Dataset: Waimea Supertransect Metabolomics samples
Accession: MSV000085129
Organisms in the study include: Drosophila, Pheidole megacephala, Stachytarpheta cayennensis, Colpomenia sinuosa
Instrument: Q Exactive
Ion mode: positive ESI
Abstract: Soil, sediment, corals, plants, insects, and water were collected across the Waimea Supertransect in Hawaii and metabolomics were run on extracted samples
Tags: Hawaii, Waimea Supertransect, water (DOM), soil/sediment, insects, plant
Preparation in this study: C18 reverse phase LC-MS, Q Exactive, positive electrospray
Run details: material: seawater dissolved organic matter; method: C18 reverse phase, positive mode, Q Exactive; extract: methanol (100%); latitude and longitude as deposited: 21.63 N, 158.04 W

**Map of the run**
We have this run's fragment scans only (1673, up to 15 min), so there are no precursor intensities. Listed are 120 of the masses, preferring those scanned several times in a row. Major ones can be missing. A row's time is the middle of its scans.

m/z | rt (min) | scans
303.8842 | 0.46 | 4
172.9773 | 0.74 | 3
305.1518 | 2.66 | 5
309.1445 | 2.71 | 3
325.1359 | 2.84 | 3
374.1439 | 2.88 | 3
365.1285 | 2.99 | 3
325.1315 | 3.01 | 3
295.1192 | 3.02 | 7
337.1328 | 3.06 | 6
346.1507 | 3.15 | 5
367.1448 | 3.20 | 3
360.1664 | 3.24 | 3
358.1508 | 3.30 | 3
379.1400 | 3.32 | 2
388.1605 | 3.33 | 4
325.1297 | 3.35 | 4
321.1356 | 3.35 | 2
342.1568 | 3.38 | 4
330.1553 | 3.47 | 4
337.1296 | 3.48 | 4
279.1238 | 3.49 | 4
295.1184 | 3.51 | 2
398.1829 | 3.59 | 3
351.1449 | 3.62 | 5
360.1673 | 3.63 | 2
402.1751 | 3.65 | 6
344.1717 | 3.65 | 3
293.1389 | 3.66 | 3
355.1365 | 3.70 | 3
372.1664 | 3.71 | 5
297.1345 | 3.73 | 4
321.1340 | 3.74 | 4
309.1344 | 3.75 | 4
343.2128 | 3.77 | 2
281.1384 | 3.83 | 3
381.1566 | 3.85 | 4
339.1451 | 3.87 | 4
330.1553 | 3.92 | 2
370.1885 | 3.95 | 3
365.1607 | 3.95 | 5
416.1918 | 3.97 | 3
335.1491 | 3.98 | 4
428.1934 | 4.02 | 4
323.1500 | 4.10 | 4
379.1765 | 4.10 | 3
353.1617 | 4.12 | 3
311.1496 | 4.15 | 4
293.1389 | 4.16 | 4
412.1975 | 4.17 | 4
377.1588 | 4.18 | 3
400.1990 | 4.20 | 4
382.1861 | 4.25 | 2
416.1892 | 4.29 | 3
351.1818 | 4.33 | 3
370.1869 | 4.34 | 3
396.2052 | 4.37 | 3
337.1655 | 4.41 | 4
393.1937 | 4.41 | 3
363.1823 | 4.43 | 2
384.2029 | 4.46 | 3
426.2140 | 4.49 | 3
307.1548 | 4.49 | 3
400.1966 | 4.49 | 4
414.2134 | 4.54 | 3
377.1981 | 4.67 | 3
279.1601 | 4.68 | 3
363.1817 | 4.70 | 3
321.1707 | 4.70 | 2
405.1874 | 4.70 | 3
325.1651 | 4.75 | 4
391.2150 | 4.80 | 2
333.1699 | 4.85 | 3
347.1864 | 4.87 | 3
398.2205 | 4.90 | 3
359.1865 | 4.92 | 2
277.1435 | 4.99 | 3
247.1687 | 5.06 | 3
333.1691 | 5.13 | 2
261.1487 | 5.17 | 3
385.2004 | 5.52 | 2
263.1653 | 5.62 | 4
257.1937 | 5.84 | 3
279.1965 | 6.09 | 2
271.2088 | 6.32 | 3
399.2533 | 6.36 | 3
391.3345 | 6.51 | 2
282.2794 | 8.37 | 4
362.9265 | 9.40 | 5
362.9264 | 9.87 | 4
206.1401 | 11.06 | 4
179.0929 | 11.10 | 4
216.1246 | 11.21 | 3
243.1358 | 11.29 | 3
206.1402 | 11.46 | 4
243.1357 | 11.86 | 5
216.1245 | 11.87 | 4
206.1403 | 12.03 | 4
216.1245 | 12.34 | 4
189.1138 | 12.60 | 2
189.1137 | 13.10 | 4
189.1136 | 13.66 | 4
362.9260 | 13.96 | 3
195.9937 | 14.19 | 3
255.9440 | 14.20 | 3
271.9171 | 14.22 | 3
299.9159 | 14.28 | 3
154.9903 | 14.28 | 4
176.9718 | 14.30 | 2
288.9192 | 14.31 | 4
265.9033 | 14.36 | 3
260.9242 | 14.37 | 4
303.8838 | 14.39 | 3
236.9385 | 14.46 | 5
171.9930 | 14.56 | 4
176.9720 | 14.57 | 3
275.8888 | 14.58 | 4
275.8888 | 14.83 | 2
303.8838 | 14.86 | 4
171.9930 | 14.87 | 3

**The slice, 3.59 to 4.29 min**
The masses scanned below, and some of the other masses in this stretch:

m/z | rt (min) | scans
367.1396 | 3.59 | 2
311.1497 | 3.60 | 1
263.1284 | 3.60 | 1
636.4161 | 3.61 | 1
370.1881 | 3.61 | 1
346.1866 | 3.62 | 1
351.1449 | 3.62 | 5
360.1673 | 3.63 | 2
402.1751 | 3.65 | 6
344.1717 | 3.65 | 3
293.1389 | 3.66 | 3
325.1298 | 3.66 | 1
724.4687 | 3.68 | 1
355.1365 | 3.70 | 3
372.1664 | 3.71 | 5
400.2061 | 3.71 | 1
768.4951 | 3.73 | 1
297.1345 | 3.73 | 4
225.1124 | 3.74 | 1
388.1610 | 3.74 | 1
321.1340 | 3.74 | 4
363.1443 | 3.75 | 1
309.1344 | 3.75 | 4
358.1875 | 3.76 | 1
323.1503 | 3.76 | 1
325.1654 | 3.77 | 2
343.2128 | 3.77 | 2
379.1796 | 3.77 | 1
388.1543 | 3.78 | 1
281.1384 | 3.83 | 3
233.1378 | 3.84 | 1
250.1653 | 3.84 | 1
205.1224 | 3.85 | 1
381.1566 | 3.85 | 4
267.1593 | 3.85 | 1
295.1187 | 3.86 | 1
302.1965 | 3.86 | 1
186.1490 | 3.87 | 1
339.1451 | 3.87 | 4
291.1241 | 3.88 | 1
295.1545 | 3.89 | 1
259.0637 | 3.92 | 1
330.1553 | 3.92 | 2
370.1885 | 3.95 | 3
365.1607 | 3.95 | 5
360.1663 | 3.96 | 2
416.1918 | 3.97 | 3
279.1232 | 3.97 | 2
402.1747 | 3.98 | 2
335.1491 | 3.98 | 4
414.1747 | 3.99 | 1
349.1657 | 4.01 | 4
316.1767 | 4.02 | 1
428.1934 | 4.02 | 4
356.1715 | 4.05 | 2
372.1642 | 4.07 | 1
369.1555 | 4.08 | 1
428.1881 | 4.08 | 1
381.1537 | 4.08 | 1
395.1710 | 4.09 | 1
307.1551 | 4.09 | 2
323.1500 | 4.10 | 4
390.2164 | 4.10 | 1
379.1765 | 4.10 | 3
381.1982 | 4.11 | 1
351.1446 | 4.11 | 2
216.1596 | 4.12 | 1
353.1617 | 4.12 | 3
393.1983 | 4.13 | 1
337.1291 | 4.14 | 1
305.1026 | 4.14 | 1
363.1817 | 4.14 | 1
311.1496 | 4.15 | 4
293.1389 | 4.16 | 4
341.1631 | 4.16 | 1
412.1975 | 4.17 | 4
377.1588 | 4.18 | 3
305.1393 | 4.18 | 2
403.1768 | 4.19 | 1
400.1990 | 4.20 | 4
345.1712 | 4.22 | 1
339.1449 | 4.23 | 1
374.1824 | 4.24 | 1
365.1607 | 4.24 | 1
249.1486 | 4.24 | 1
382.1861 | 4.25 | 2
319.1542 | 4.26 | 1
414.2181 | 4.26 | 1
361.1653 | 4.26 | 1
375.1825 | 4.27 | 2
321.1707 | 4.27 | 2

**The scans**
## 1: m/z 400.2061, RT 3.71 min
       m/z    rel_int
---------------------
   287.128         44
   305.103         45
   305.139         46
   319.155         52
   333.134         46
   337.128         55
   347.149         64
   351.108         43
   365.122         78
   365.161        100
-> Likely metal adduct ion.

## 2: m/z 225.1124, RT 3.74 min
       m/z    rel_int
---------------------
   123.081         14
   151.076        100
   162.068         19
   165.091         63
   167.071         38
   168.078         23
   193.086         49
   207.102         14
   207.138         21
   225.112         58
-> Composition C12H17O4+; not identified further.
Peaks:
  m/z 123.081 C8H11O+
  m/z 151.076 C9H11O2+
  m/z 162.068 C10H10O2+•
  m/z 165.091 C10H13O2+
  m/z 167.071 C9H11O3+
  m/z 168.078 C9H12O3+•
  m/z 193.086 C11H13O3+
  m/z 207.102 C12H15O3+
  m/z 225.112 C12H17O4+ precursor

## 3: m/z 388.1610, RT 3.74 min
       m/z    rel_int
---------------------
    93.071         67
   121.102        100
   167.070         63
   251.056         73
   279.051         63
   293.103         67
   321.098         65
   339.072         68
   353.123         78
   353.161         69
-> Best ion formula, uncertain: C17H26NO9+.
Peaks:
  m/z 93.071 C7H9+
  m/z 121.102 C9H13+
  m/z 167.070 C9H11O3+
  m/z 293.103 C15H17O6+
  m/z 321.098 C16H17O7+
  m/z 353.123 C17H21O8+

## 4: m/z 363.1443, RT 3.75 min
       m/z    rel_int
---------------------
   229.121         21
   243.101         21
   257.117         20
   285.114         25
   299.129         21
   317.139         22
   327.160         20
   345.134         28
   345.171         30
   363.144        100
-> Likely formula C19H22O7 ([M+H]+, ion C19H23O7+).
Peaks:
  m/z 285.114 C17H17O4+
  m/z 299.129 C18H19O4+
  m/z 317.139 C18H21O5+
  m/z 345.134 C19H21O6+
  m/z 363.144 C19H23O7+ precursor

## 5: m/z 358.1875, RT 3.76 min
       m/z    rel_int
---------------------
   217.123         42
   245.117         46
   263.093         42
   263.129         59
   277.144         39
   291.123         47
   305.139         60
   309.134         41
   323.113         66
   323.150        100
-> Likely formula C17H24O7 ([M+NH4]+, ion C17H28NO7+).
Peaks:
  m/z 217.123 C14H17O2+
  m/z 245.117 C15H17O3+
  m/z 263.093 C14H15O5+
  m/z 263.129 C15H19O4+
  m/z 277.144 C16H21O4+
  m/z 291.123 C16H19O5+
  m/z 305.139 C17H21O5+
  m/z 309.134 C16H21O6+
  m/z 323.150 C17H23O6+

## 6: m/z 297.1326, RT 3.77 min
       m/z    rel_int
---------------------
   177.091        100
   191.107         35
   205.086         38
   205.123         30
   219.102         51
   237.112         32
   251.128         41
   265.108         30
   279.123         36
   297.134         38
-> Likely formula C15H20O6 ([M+H]+, ion C15H21O6+).
Peaks:
  m/z 177.091 C11H13O2+
  m/z 191.107 C12H15O2+
  m/z 205.086 C12H13O3+
  m/z 205.123 C13H17O2+
  m/z 219.102 C13H15O3+
  m/z 265.108 C14H17O5+
  m/z 279.123 C15H19O5+
  m/z 297.134 C15H21O6+ precursor

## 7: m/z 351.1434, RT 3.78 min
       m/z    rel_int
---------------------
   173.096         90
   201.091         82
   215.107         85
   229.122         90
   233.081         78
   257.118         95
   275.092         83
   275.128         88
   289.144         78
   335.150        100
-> Best ion formula, uncertain: C18H23O7+. A better scan would help confirm this.
Peaks:
  m/z 173.096 C12H13O+
  m/z 201.091 C13H13O2+
  m/z 215.107 C14H15O2+
  m/z 233.081 C13H13O4+
  m/z 257.118 C16H17O3+
  m/z 275.092 C15H15O5+
  m/z 275.128 C16H19O4+
  m/z 289.144 C17H21O4+

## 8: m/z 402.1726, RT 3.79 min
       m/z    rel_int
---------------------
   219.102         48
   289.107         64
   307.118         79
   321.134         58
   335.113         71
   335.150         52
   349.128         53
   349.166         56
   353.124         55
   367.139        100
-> Likely metal adduct ion.

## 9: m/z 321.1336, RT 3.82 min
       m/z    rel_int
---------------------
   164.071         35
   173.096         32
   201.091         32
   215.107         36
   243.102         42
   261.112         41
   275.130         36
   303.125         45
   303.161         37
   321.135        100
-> Best ion formula, uncertain: C17H21O6+. A better scan would help confirm this.
Peaks:
  m/z 173.096 C12H13O+
  m/z 201.091 C13H13O2+
  m/z 215.107 C14H15O2+
  m/z 243.102 C15H15O3+
  m/z 275.130 C16H19O4+
  m/z 303.125 C17H19O5+
  m/z 321.135 C17H21O6+ precursor

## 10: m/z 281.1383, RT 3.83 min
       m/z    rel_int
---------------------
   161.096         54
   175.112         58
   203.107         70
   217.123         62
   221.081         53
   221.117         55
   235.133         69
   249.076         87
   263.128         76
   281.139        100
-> Likely formula C15H20O5 ([M+H]+, ion C15H21O5+).
Peaks:
  m/z 161.096 C11H13O+
  m/z 175.112 C12H15O+
  m/z 203.107 C13H15O2+
  m/z 217.123 C14H17O2+
  m/z 221.081 C12H13O4+
  m/z 263.128 C15H19O4+
  m/z 281.139 C15H21O5+ precursor

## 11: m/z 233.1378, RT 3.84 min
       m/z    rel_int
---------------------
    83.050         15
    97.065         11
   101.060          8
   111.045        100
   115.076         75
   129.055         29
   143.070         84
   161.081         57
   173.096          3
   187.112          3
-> Likely formula C11H20O5 ([M+H]+, ion C11H21O5+).
Chance of each structure for C11H20O5 [M+H]+:
  6-O-(4-hydroxybutyl) 1-O-methyl hexanedioate, COC(=O)CCCCC(=O)OCCCCO: 26%
  7-(4-hydroxybutoxy)-7-oxoheptanoic acid, O=C(O)CCCCCC(=O)OCCCCO: 16%
  neopentyl glycol adipate, CC(C)(CO)COC(=O)CCCCC(=O)O: 3%
  none of these: 55%
Peaks:
  m/z 83.050 C5H7O+
  m/z 97.065 C6H9O+
  m/z 101.060 C5H9O2+
  m/z 111.045 C6H7O2+
  m/z 115.076 C6H11O2+
  m/z 129.055 C6H9O3+
  m/z 143.070 C7H11O3+
  m/z 161.081 C7H13O4+

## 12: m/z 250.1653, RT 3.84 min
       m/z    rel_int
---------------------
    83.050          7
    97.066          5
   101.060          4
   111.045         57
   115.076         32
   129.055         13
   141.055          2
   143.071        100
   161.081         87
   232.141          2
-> Comes out with scan 11, and the two masses fit one molecule, C11H20O5, as [M+H]+ there and [M+NH4]+ here. So this ion is probably C11H24NO5+.
Chance of each structure for C11H20O5 [M+NH4]+:
  7-(4-hydroxybutoxy)-7-oxoheptanoic acid, O=C(O)CCCCCC(=O)OCCCCO: 11%
  6-O-(4-hydroxybutyl) 1-O-methyl hexanedioate, COC(=O)CCCCC(=O)OCCCCO: 8%
  none of these: 81%
Peaks:
  m/z 83.050 C5H7O+
  m/z 97.066 C6H9O+
  m/z 111.045 C6H7O2+
  m/z 115.076 C6H11O2+
  m/z 129.055 C6H9O3+
  m/z 161.081 C7H13O4+

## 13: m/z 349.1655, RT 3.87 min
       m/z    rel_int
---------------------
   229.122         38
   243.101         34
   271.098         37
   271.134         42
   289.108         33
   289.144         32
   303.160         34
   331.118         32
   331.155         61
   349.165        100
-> Composition C19H25O6+; not identified further. A better scan would help confirm this.
Peaks:
  m/z 229.122 C15H17O2+
  m/z 271.098 C16H15O4+
  m/z 271.134 C17H19O3+
  m/z 289.108 C16H17O5+
  m/z 289.144 C17H21O4+
  m/z 303.160 C18H23O4+
  m/z 331.155 C19H23O5+
  m/z 349.165 C19H25O6+ precursor

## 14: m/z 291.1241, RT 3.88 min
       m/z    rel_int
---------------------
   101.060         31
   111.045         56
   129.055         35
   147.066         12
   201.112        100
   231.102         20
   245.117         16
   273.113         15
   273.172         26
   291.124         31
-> Best ion formula, uncertain: C16H19O5+. Possibly formed in the source.
Peaks:
  m/z 101.060 C5H9O2+
  m/z 111.045 C6H7O2+
  m/z 129.055 C6H9O3+
  m/z 147.066 C6H11O4+
  m/z 231.102 C14H15O3+
  m/z 245.117 C15H17O3+
  m/z 273.113 C16H17O4+
  m/z 291.124 C16H19O5+ precursor

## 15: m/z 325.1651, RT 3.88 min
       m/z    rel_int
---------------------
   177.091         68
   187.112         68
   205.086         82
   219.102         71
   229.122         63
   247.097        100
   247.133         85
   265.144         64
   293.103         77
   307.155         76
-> Likely formula C17H24O6 ([M+H]+, ion C17H25O6+).
Peaks:
  m/z 177.091 C11H13O2+
  m/z 187.112 C13H15O+
  m/z 205.086 C12H13O3+
  m/z 219.102 C13H15O3+
  m/z 247.097 C14H15O4+
  m/z 247.133 C15H19O3+
  m/z 265.144 C15H21O4+
  m/z 307.155 C17H23O5+

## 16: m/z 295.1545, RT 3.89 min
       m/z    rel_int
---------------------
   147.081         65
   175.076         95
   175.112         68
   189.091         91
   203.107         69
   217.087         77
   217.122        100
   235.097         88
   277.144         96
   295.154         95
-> Likely formula C16H22O5 ([M+H]+, ion C16H23O5+).
Peaks:
  m/z 147.081 C10H11O+
  m/z 175.076 C11H11O2+
  m/z 175.112 C12H15O+
  m/z 189.091 C12H13O2+
  m/z 203.107 C13H15O2+
  m/z 217.087 C13H13O3+
  m/z 235.097 C13H15O4+
  m/z 277.144 C16H21O4+
  m/z 295.154 C16H23O5+ precursor

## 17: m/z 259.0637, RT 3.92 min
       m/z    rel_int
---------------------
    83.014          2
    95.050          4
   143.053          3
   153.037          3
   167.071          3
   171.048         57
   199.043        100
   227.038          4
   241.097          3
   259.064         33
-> Likely formula C11H14O5S ([M+H]+, ion C11H15O5S+).
Peaks:
  m/z 95.050 C6H7O+
  m/z 171.048 C8H11O2S+
  m/z 199.043 C9H11O3S+
  m/z 227.038 C10H11O4S+
  m/z 259.064 C11H15O5S+ precursor

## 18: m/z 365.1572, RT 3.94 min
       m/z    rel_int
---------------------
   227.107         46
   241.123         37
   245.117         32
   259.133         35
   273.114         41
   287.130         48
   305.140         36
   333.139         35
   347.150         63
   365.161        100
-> Likely formula C19H24O7 ([M+H]+, ion C19H25O7+).
Peaks:
  m/z 227.107 C15H15O2+
  m/z 241.123 C16H17O2+
  m/z 245.117 C15H17O3+
  m/z 273.114 C16H17O4+
  m/z 287.130 C17H19O4+
  m/z 305.140 C17H21O5+
  m/z 347.150 C19H23O6+
  m/z 365.161 C19H25O7+ precursor

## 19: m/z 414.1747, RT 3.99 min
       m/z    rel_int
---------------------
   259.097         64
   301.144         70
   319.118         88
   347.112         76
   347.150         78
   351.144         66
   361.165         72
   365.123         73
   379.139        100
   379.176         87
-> Likely formula C19H24O9 ([M+NH4]+, ion C19H28NO9+).
Peaks:
  m/z 301.144 C18H21O4+
  m/z 319.118 C17H19O6+
  m/z 351.144 C18H23O7+
  m/z 365.123 C18H21O8+

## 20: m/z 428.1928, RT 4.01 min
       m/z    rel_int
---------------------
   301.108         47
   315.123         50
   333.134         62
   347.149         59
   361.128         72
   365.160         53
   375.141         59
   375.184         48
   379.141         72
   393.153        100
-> Likely formula C20H26O9 ([M+NH4]+, ion C20H30NO9+).
Peaks:
  m/z 301.108 C17H17O5+
  m/z 315.123 C18H19O5+
  m/z 333.134 C18H21O6+
  m/z 347.149 C19H23O6+
  m/z 361.128 C19H21O7+
  m/z 365.160 C19H25O7+
  m/z 379.141 C19H23O8+

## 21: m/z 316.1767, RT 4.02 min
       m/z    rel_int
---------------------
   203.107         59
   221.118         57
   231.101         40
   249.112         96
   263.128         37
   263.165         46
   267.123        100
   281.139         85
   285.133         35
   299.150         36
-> Likely formula C15H22O6 ([M+NH4]+, ion C15H26NO6+).
Peaks:
  m/z 203.107 C13H15O2+
  m/z 221.118 C13H17O3+
  m/z 249.112 C14H17O4+
  m/z 263.128 C15H19O4+
  m/z 267.123 C14H19O5+
  m/z 281.139 C15H21O5+
  m/z 299.150 C15H23O6+

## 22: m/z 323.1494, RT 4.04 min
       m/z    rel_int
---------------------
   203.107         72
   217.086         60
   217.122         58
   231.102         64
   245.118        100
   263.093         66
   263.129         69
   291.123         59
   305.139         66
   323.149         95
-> Likely formula C17H22O6 ([M+H]+, ion C17H23O6+).
Peaks:
  m/z 217.086 C13H13O3+
  m/z 217.122 C14H17O2+
  m/z 231.102 C14H15O3+
  m/z 245.118 C15H17O3+
  m/z 263.093 C14H15O5+
  m/z 263.129 C15H19O4+
  m/z 291.123 C16H19O5+
  m/z 305.139 C17H21O5+
  m/z 323.149 C17H23O6+ precursor

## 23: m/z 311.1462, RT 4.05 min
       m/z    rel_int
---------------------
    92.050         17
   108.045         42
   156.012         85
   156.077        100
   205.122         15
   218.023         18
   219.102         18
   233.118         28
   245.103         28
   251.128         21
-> Best ion formula, uncertain: C14H24NaO6+. This spectrum alone may not be enough to confirm it.
Peaks:
  m/z 205.122 C13H17O2+
  m/z 219.102 C13H15O3+
  m/z 233.118 C14H17O3+
  m/z 245.103 C11H17O6+
  m/z 251.128 C12H20NaO4+

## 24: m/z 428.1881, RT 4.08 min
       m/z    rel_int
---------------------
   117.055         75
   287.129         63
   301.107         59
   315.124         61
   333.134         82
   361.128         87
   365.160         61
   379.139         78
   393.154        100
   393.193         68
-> Likely metal adduct ion.

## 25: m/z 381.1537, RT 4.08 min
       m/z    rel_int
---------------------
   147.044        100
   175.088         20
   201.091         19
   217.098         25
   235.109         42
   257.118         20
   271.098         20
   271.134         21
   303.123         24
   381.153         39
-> Best ion formula, uncertain: C19H25O8+.
Peaks:
  m/z 147.044 C9H7O2+
  m/z 201.091 C13H13O2+
  m/z 257.118 C16H17O3+
  m/z 271.098 C16H15O4+
  m/z 271.134 C17H19O3+
  m/z 303.123 C17H19O5+
  m/z 381.153 C19H25O8+ precursor

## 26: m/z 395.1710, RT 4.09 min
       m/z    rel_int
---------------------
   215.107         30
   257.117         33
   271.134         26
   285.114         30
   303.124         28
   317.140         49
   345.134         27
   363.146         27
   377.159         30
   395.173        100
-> Best ion formula, uncertain: C20H27O8+.
Peaks:
  m/z 215.107 C14H15O2+
  m/z 271.134 C17H19O3+
  m/z 285.114 C17H17O4+
  m/z 303.124 C17H19O5+
  m/z 317.140 C18H21O5+
  m/z 345.134 C19H21O6+
  m/z 363.146 C19H23O7+
  m/z 395.173 C20H27O8+ precursor

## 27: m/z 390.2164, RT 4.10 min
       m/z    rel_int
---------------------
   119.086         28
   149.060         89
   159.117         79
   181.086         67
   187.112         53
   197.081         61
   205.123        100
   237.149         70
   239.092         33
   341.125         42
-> By mass alone: 159.117 C12H15+, 119.086 C9H11+.

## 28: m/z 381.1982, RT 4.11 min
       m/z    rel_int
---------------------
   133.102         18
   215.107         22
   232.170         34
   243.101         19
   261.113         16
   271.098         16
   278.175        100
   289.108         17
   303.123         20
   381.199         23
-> By mass alone: 133.102 C10H13+.

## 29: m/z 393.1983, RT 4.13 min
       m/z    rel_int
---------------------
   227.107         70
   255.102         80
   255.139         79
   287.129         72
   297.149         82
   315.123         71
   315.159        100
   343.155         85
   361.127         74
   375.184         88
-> Likely metal adduct ion.

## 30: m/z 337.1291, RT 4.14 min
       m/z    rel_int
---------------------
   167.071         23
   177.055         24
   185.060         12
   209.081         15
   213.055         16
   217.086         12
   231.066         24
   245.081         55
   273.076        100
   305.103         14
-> Likely formula C17H20O7 ([M+H]+, ion C17H21O7+).
Peaks:
  m/z 167.071 C9H11O3+
  m/z 177.055 C10H9O3+
  m/z 185.060 C12H9O2+
  m/z 209.081 C11H13O4+
  m/z 217.086 C13H13O3+
  m/z 231.066 C13H11O4+
  m/z 245.081 C14H13O4+
  m/z 273.076 C15H13O5+
  m/z 305.103 C16H17O6+

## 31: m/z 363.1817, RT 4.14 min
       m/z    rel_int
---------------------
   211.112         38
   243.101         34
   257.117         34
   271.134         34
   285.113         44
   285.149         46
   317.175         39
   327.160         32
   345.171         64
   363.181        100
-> Best ion formula, uncertain: C20H27O6+.
Peaks:
  m/z 211.112 C15H15O+
  m/z 257.117 C16H17O3+
  m/z 271.134 C17H19O3+
  m/z 285.113 C17H17O4+
  m/z 285.149 C18H21O3+
  m/z 317.175 C19H25O4+
  m/z 327.160 C20H23O4+
  m/z 345.171 C20H25O5+
  m/z 363.181 C20H27O6+ precursor

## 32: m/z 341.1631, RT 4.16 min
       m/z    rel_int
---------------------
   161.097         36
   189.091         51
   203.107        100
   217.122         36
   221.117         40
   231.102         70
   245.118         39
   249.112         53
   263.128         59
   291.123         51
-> Unassigned.

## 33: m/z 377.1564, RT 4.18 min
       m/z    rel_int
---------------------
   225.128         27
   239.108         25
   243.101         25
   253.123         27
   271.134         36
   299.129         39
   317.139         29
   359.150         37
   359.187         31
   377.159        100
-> Best ion formula, uncertain: C18H26NaO7+. Another ion of the same compound would help confirm this.
Peaks:
  m/z 225.128 C16H17O+
  m/z 239.108 C16H15O2+
  m/z 243.101 C13H16NaO3+
  m/z 253.123 C17H17O2+
  m/z 271.134 C17H19O3+
  m/z 299.129 C18H19O4+
  m/z 317.139 C18H21O5+
  m/z 359.150 C18H24NaO6+
  m/z 377.159 C18H26NaO7+ precursor

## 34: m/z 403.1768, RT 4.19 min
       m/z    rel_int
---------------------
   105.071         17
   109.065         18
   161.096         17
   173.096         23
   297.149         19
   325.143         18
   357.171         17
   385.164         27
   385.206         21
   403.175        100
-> Likely formula C22H26O7 ([M+H]+, ion C22H27O7+). A better scan would help confirm this.
Chance of each structure for C22H26O7 [M+H]+:
  COC(=O)C1=CCCC2C1C(C(=O)OC)CC(C)C21CC(c2ccoc2)OC1=O: 4%
  C=C(C)C1Cc2oc(cc2C(=O)OC)C(C(=C)C)C2OC(=O)C(=CC1O)C2OC: 3%
  C=C(C)C1Cc2oc(cc2C(=O)OC)C(C(=C)C)C2C=C(C(=O)O2)C(OC)C1O: 3%
  none of these: 90%
Peaks:
  m/z 105.071 C8H9+
  m/z 109.065 C7H9O+
  m/z 161.096 C11H13O+
  m/z 173.096 C12H13O+
  m/z 297.149 C19H21O3+
  m/z 357.171 C21H25O5+
  m/z 403.175 C22H27O7+ precursor

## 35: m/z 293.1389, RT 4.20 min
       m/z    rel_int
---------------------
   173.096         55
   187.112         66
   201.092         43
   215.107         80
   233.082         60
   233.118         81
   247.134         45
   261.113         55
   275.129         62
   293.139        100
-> Composition C16H21O5+; not identified further.
Peaks:
  m/z 173.096 C12H13O+
  m/z 187.112 C13H15O+
  m/z 201.092 C13H13O2+
  m/z 215.107 C14H15O2+
  m/z 233.082 C13H13O4+
  m/z 233.118 C14H17O3+
  m/z 247.134 C15H19O3+
  m/z 261.113 C15H17O4+
  m/z 275.129 C16H19O4+
  m/z 293.139 C16H21O5+ precursor

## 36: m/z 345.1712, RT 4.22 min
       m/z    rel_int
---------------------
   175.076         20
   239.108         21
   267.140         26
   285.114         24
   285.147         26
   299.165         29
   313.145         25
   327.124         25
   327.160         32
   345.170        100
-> Composition C20H25O5+; not identified further. Possibly formed in the source.
Peaks:
  m/z 175.076 C11H11O2+
  m/z 239.108 C16H15O2+
  m/z 267.140 C18H19O2+
  m/z 285.114 C17H17O4+
  m/z 299.165 C19H23O3+
  m/z 313.145 C19H21O4+
  m/z 327.160 C20H23O4+
  m/z 345.170 C20H25O5+ precursor

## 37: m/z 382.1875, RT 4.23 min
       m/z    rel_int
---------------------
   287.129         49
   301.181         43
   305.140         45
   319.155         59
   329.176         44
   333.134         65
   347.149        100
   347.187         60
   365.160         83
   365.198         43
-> Likely formula C19H24O7 ([M+NH4]+, ion C19H28NO7+).
Peaks:
  m/z 287.129 C17H19O4+
  m/z 305.140 C17H21O5+
  m/z 319.155 C18H23O5+
  m/z 333.134 C18H21O6+
  m/z 347.149 C19H23O6+
  m/z 365.160 C19H25O7+

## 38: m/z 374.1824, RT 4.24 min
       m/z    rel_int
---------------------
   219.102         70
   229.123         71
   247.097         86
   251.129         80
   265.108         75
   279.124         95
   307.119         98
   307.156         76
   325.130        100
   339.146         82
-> Likely formula C17H24O8 ([M+NH4]+, ion C17H28NO8+).
Peaks:
  m/z 229.123 C15H17O2+
  m/z 247.097 C14H15O4+
  m/z 251.129 C14H19O4+
  m/z 265.108 C14H17O5+
  m/z 279.124 C15H19O5+
  m/z 307.119 C16H19O6+
  m/z 325.130 C16H21O7+
  m/z 339.146 C17H23O7+

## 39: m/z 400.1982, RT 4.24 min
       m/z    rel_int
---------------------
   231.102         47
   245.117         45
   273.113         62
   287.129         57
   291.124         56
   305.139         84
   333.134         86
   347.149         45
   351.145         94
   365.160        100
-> Likely formula C19H26O8 ([M+NH4]+, ion C19H30NO8+).
Peaks:
  m/z 273.113 C16H17O4+
  m/z 287.129 C17H19O4+
  m/z 291.124 C16H19O5+
  m/z 305.139 C17H21O5+
  m/z 333.134 C18H21O6+
  m/z 347.149 C19H23O6+
  m/z 351.145 C18H23O7+
  m/z 365.160 C19H25O7+

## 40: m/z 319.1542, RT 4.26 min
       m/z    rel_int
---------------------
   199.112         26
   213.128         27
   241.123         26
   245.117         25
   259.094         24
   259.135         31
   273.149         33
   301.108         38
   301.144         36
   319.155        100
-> Composition C18H23O5+; not identified further.
Peaks:
  m/z 199.112 C14H15O+
  m/z 213.128 C15H17O+
  m/z 241.123 C16H17O2+
  m/z 245.117 C15H17O3+
  m/z 259.135 C16H19O3+
  m/z 273.149 C17H21O3+
  m/z 301.144 C18H21O4+
  m/z 319.155 C18H23O5+ precursor

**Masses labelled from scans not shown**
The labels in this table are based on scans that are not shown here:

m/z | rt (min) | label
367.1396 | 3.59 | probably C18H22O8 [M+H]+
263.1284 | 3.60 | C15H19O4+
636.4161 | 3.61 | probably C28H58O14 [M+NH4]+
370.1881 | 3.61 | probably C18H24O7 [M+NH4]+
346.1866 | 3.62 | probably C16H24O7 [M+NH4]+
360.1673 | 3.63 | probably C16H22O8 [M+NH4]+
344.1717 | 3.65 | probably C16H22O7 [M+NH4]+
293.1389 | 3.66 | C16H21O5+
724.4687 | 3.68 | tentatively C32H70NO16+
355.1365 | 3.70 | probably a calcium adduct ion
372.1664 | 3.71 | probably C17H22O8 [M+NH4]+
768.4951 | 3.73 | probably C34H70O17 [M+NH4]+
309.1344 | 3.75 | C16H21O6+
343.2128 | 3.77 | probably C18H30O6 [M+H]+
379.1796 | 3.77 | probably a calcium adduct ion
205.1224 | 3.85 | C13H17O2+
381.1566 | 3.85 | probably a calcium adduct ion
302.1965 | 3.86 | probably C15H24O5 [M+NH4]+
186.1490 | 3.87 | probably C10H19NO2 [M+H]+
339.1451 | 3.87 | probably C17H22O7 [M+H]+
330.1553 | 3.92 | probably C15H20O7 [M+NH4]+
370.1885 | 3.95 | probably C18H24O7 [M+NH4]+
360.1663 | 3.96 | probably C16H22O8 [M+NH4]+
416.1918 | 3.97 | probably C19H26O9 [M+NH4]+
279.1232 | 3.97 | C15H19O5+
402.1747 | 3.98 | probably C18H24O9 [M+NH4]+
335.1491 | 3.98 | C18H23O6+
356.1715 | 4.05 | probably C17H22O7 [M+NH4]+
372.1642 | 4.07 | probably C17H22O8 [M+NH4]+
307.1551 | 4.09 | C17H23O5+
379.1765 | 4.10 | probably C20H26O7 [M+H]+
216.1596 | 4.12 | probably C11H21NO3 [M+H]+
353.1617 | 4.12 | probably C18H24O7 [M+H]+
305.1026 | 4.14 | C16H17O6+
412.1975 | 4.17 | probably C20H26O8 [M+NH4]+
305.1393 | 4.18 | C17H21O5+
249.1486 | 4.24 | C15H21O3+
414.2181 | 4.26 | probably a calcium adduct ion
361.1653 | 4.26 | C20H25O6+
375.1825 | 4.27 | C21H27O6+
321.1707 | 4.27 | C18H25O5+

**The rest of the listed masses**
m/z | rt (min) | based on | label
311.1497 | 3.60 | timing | probably [M+H-H2O]+ of the molecule that gives 346.1866 (C16H24O7)
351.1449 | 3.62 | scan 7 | tentatively C18H23O7+
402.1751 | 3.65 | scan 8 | probably a metal adduct ion
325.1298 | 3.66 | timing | probably [M+H-H2O]+ of the molecule that gives 360.1673 (C16H22O8)
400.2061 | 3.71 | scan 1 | probably a metal adduct ion
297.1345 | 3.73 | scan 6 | probably C15H20O6 [M+H]+
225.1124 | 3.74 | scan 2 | C12H17O4+
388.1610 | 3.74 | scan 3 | tentatively C17H26NO9+
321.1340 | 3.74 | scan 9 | tentatively C17H21O6+
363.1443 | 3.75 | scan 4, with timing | probably C19H22O7 [M+H]+, though it may just be [M+Na]+ of the molecule that gives 358.1875 (C17H24O7)
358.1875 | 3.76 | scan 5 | probably C17H24O7 [M+NH4]+
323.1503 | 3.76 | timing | probably [M+H-H2O]+ of the molecule that gives 358.1875 (C17H24O7)
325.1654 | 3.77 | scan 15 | probably C17H24O6 [M+H]+
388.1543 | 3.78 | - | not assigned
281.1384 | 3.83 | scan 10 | probably C15H20O5 [M+H]+
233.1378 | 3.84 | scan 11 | probably C11H20O5 [M+H]+
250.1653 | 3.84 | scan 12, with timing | probably [M+NH4]+ of the molecule that gives 233.1378 (C11H20O5)
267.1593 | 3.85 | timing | probably [M+H-H2O]+ of the molecule that gives 302.1965 (C15H24O5)
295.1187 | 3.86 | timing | probably [M+H-H2O]+ of the molecule that gives 330.1553 (C15H20O7)
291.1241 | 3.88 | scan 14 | tentatively C16H19O5+
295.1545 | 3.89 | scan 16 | probably C16H22O5 [M+H]+
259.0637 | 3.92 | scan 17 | probably C11H14O5S [M+H]+
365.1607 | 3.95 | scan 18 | probably C19H24O7 [M+H]+
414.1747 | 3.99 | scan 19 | probably C19H24O9 [M+NH4]+
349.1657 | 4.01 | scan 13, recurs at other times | probably C19H25O6+ (perhaps background, or a peak's tail)
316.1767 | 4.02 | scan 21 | probably C15H22O6 [M+NH4]+
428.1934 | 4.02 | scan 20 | probably C20H26O9 [M+NH4]+
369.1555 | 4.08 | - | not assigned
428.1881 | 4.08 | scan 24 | probably a metal adduct ion
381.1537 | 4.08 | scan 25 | tentatively C19H25O8+
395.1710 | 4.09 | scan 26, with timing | probably [M+H]+ of the molecule that gives 412.1975 (C20H26O8)
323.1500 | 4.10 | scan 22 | probably C17H22O6 [M+H]+
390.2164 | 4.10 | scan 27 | not assigned
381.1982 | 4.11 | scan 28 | not assigned
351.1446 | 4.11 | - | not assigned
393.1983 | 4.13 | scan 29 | probably a metal adduct ion
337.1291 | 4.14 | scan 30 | probably C17H20O7 [M+H]+
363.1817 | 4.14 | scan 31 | tentatively C20H27O6+
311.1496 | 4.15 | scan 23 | tentatively C14H24NaO6+
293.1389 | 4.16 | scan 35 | C16H21O5+
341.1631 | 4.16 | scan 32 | not assigned
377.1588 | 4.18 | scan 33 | tentatively C18H26NaO7+
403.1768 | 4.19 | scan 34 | probably C22H26O7 [M+H]+
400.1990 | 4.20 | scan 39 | probably C19H26O8 [M+NH4]+
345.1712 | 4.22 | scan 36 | probably C20H25O5+
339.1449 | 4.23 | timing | probably [M+H-H2O]+ of the molecule that gives 374.1824 (C17H24O8)
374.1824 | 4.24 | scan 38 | probably C17H24O8 [M+NH4]+
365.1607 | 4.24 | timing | probably [M+H]+ of the molecule that gives 382.1861 (C19H24O7)
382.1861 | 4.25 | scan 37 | probably C19H24O7 [M+NH4]+
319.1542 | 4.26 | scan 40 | C18H23O5+

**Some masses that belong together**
- At 3.62 min, 2 masses probably come from one molecule, C16H24O7: 346.1866 [M+NH4]+ and 311.1497 [M+H-H2O]+.
- At 3.63 min, 2 masses probably come from one molecule, C16H22O8: 360.1673 [M+NH4]+ and 325.1298 [M+H-H2O]+.
- At 3.76 min, 2 masses probably come from one molecule, C17H24O7: 358.1875 [M+NH4]+ and 323.1503 [M+H-H2O]+.
- At 3.84 min, 2 masses probably come from one molecule, C11H20O5: 233.1378 [M+H]+ and 250.1653 [M+NH4]+.
- At 3.86 min, 2 masses probably come from one molecule, C15H24O5: 302.1965 [M+NH4]+ and 267.1593 [M+H-H2O]+.
- At 3.92 min, 2 masses probably come from one molecule, C15H20O7: 330.1553 [M+NH4]+ and 295.1187 [M+H-H2O]+.
- At 4.17 min, 2 masses probably come from one molecule, C20H26O8: 412.1975 [M+NH4]+ and 395.1710 [M+H]+.
- At 4.24 min, 2 masses probably come from one molecule, C17H24O8: 374.1824 [M+NH4]+ and 339.1449 [M+H-H2O]+.
- At 4.25 min, 2 masses probably come from one molecule, C19H24O7: 382.1861 [M+NH4]+ and 365.1607 [M+H]+.